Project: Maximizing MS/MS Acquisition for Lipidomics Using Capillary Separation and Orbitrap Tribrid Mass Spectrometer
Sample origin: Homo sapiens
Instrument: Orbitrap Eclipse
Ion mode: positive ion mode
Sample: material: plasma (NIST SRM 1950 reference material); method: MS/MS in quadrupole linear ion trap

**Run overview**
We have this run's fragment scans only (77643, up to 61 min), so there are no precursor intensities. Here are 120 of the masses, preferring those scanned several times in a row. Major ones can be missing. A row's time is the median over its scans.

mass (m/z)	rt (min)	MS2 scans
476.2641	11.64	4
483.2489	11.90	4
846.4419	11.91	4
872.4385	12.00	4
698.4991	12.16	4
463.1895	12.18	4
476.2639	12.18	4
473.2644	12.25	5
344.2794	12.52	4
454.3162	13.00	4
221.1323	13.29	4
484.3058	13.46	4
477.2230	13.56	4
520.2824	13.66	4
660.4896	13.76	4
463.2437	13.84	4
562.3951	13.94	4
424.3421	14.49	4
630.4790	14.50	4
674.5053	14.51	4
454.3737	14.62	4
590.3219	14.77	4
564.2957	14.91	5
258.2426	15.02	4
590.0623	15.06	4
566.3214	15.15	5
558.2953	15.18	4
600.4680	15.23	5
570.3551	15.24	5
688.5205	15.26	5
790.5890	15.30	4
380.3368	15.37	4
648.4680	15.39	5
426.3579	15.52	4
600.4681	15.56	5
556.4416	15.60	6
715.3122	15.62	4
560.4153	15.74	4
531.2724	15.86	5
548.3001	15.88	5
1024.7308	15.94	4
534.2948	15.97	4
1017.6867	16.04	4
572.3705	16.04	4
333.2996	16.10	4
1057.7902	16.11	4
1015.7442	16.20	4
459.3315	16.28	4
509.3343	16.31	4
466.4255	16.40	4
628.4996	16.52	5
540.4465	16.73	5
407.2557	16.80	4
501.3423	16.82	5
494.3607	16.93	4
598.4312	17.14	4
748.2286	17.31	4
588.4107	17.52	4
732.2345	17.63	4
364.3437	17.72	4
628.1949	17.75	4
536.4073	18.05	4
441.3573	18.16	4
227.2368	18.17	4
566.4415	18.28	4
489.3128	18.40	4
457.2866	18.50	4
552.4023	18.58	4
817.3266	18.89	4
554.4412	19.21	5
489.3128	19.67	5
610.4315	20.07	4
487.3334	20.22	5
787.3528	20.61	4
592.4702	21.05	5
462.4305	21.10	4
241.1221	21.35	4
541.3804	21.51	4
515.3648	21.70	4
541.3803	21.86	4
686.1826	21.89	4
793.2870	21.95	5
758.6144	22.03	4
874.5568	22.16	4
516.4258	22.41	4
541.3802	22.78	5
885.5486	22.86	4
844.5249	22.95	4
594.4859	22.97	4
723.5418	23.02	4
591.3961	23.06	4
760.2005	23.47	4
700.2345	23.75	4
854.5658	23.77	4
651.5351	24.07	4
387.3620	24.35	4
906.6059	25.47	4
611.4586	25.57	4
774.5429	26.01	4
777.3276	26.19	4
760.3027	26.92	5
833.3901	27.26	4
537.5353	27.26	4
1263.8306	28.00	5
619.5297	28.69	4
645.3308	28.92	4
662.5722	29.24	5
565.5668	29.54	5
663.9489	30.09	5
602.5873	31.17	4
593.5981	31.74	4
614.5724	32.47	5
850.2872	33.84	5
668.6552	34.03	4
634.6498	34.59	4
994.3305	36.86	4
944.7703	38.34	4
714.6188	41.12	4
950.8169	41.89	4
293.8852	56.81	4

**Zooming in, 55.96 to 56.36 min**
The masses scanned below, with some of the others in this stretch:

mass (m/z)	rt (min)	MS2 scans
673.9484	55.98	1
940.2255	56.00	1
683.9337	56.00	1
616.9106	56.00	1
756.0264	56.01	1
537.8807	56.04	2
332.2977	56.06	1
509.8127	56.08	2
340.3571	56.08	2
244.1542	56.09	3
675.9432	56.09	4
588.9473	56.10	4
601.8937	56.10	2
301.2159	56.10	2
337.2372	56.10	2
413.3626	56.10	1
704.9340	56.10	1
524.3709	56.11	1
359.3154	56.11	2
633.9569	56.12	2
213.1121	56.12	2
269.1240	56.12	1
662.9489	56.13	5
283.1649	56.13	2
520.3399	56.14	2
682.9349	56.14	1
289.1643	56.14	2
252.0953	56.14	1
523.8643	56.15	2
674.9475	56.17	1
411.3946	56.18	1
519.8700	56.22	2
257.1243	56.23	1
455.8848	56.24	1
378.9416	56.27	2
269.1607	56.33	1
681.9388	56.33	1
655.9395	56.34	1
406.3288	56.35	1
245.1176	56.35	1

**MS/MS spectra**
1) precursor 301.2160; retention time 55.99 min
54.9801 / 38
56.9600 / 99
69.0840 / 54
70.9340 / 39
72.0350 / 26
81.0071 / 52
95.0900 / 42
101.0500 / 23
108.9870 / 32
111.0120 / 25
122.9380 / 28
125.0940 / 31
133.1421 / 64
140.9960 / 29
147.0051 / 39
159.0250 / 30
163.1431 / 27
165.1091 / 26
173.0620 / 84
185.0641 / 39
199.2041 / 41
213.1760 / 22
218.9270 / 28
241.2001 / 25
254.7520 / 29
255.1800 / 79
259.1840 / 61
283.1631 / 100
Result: Tentative composition C20H29O2+.

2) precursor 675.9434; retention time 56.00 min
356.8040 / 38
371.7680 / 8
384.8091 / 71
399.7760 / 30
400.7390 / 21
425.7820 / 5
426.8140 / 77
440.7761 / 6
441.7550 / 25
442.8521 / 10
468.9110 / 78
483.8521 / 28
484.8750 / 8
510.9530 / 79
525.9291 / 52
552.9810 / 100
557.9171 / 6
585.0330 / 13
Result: Reads as inorganic or metal-containing ion. (p = 0.65)

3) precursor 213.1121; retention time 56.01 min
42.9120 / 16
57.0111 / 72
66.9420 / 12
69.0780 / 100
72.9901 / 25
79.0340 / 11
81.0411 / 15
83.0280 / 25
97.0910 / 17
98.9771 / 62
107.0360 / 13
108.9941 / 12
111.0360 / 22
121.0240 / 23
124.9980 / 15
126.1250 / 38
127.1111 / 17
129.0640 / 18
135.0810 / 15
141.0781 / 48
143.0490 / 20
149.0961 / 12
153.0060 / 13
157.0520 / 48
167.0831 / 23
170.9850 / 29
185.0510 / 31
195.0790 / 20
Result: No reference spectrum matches. No formula scored well. Losses from the precursor: CH2O2 + H2O to 149.0961, C3H2O3 to 127.1111.

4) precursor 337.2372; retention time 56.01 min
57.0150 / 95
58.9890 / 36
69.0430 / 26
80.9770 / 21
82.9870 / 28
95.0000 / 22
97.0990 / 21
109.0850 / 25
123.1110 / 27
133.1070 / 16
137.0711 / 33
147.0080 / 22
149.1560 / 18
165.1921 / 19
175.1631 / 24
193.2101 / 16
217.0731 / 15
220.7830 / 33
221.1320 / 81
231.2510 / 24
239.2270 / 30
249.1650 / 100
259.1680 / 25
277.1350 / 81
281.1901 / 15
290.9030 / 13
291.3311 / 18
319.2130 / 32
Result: Tentative composition C20H33O4+.

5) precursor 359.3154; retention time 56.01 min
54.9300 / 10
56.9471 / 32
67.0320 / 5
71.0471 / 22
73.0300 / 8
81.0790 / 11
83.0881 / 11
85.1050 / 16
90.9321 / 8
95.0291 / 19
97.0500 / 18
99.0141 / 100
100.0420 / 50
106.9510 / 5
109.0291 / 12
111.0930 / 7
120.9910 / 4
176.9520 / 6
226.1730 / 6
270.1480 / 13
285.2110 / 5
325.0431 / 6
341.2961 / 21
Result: The ion is C21H43O4+. A better scan would help confirm this. Much of the strong signal is not assigned to this ion.

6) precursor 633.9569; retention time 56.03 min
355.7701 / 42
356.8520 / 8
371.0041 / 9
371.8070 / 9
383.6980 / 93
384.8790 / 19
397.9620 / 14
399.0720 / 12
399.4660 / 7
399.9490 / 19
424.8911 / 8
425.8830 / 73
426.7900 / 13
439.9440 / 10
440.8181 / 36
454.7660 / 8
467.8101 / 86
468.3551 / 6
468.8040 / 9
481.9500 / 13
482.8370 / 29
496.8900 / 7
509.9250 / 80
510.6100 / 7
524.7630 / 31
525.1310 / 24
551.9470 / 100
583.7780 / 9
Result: Reads as inorganic or metal-containing ion. (p = 0.65)

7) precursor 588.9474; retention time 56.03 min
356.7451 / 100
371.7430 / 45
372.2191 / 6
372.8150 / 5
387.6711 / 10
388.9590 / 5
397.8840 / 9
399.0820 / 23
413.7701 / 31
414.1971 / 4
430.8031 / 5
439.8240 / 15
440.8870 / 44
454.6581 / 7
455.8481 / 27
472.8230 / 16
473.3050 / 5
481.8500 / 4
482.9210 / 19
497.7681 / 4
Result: Reads as inorganic or metal-containing ion. (p = 0.65)

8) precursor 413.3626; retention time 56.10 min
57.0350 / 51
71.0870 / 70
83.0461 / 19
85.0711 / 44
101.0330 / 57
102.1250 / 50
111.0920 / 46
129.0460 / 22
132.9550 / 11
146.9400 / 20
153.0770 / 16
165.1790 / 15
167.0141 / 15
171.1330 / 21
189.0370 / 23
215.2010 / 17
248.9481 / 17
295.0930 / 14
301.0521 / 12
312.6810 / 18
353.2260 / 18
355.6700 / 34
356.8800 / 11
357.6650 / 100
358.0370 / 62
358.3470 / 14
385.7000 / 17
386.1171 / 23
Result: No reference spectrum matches. No formula scored well.

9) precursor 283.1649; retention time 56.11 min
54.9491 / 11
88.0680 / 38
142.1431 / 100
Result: Tentative composition C14H23N2O4+. A better scan would help confirm this. Much of the strong signal is not assigned to this ion.

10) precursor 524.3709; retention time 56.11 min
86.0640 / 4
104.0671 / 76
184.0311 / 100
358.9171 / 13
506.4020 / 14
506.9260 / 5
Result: Tentative composition C26H55NO7P+.

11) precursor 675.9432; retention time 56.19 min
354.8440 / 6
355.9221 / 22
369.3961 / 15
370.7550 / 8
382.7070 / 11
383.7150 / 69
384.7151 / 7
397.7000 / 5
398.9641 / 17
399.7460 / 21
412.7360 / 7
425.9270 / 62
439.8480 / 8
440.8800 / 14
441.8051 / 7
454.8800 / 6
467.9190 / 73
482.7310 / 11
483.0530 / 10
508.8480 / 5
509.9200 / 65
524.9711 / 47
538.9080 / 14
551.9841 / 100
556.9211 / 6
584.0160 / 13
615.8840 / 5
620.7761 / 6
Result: Reads as inorganic or metal-containing ion. (p = 0.65)

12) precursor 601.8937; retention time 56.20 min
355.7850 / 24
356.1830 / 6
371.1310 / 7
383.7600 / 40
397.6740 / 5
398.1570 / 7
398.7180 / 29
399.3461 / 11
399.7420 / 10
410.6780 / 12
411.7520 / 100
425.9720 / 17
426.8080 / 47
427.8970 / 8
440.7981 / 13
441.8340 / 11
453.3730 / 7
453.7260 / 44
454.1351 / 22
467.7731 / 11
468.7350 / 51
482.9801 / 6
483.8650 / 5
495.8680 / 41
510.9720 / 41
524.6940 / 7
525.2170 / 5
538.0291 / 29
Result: Reads as inorganic or metal-containing ion. (p = 0.65)

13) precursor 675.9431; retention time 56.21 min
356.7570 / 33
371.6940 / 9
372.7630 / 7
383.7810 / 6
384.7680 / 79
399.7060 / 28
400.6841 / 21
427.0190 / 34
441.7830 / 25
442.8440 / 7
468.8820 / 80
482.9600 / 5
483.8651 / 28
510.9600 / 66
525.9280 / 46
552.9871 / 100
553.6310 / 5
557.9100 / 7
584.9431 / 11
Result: Reads as inorganic or metal-containing ion. (p = 0.65)

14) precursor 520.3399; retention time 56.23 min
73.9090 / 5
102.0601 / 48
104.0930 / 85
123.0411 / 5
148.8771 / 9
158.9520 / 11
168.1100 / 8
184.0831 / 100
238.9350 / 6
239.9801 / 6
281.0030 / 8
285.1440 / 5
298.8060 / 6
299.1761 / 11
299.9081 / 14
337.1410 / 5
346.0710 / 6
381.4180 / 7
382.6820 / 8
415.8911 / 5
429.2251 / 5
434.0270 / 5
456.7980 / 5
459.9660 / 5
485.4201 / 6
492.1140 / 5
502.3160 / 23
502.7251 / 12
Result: Tentative composition C26H51NO7P+. A better scan would help confirm this.

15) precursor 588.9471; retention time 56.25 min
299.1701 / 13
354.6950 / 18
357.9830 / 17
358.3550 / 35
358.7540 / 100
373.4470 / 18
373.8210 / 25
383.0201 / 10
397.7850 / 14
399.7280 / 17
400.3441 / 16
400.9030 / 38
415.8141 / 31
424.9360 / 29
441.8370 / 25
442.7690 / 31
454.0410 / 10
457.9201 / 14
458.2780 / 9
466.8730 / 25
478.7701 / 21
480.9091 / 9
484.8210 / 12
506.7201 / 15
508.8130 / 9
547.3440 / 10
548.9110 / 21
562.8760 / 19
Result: Reads as inorganic or metal-containing ion. (p = 0.65)

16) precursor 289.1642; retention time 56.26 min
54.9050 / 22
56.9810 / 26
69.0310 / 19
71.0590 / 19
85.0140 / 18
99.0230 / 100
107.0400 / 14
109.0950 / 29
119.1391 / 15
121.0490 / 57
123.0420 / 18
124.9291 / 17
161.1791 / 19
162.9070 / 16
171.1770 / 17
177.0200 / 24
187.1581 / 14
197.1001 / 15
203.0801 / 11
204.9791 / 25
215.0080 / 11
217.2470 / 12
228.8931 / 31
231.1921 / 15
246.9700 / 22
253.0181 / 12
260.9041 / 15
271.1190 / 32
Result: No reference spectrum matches. No formula scored well.

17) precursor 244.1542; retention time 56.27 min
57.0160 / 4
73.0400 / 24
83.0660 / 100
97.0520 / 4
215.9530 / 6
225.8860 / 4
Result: Tentative composition C12H22NO4+. Much of the strong signal is not assigned to this ion.

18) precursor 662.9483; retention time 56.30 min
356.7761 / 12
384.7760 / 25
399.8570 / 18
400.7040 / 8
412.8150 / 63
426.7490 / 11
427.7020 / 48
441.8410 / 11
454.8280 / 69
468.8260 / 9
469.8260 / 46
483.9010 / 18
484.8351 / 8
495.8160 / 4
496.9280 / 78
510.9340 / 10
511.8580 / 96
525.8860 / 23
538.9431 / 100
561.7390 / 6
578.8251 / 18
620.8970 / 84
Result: Reads as inorganic or metal-containing ion. (p = 0.65)

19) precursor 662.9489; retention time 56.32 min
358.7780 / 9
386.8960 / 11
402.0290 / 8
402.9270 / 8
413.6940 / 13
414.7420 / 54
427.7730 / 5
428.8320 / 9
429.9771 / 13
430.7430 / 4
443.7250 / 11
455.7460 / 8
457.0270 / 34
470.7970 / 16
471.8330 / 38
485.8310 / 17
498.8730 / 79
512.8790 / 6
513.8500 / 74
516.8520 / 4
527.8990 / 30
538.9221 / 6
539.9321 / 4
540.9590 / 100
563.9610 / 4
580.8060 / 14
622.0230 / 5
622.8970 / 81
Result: Reads as inorganic or metal-containing ion. (p = 0.65)

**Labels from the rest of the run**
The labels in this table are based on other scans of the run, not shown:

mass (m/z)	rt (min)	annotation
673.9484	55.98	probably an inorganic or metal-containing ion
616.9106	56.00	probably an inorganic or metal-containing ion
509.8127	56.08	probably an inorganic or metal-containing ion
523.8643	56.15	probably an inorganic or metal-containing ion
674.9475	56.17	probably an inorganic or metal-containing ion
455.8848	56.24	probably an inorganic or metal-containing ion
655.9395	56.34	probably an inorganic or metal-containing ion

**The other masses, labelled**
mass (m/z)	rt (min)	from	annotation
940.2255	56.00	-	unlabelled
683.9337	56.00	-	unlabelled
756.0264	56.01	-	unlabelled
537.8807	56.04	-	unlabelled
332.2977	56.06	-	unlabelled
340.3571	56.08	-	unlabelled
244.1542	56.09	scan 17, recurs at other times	tentatively C12H22NO4+ (the spectrum may be mixed) (perhaps background, or a peak's tail)
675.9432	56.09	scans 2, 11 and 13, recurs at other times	probably an inorganic or metal-containing ion (perhaps background, or a peak's tail)
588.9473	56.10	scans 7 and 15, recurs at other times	probably an inorganic or metal-containing ion (perhaps background, or a peak's tail)
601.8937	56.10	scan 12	probably an inorganic or metal-containing ion
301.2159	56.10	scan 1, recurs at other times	tentatively C20H29O2+ (perhaps background, or a peak's tail)
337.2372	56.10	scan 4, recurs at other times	tentatively C20H33O4+ (perhaps background, or a peak's tail)
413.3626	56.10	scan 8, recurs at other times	unlabelled (perhaps background, or a peak's tail)
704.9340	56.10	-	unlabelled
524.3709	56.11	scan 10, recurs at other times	tentatively C26H55NO7P+ (perhaps background, or a peak's tail)
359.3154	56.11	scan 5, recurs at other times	probably C21H43O4+ (the spectrum may be mixed) (perhaps background, or a peak's tail)
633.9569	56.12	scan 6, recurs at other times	probably an inorganic or metal-containing ion (perhaps background, or a peak's tail)
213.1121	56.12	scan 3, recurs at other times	unlabelled (perhaps background, or a peak's tail)
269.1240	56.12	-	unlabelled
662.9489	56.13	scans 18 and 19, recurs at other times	probably an inorganic or metal-containing ion (perhaps background, or a peak's tail)
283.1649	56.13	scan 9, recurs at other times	tentatively C14H23N2O4+ (the spectrum may be mixed) (perhaps background, or a peak's tail)
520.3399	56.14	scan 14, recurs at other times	tentatively C26H51NO7P+ (perhaps background, or a peak's tail)
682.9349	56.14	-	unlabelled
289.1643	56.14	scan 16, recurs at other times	unlabelled (perhaps background, or a peak's tail)
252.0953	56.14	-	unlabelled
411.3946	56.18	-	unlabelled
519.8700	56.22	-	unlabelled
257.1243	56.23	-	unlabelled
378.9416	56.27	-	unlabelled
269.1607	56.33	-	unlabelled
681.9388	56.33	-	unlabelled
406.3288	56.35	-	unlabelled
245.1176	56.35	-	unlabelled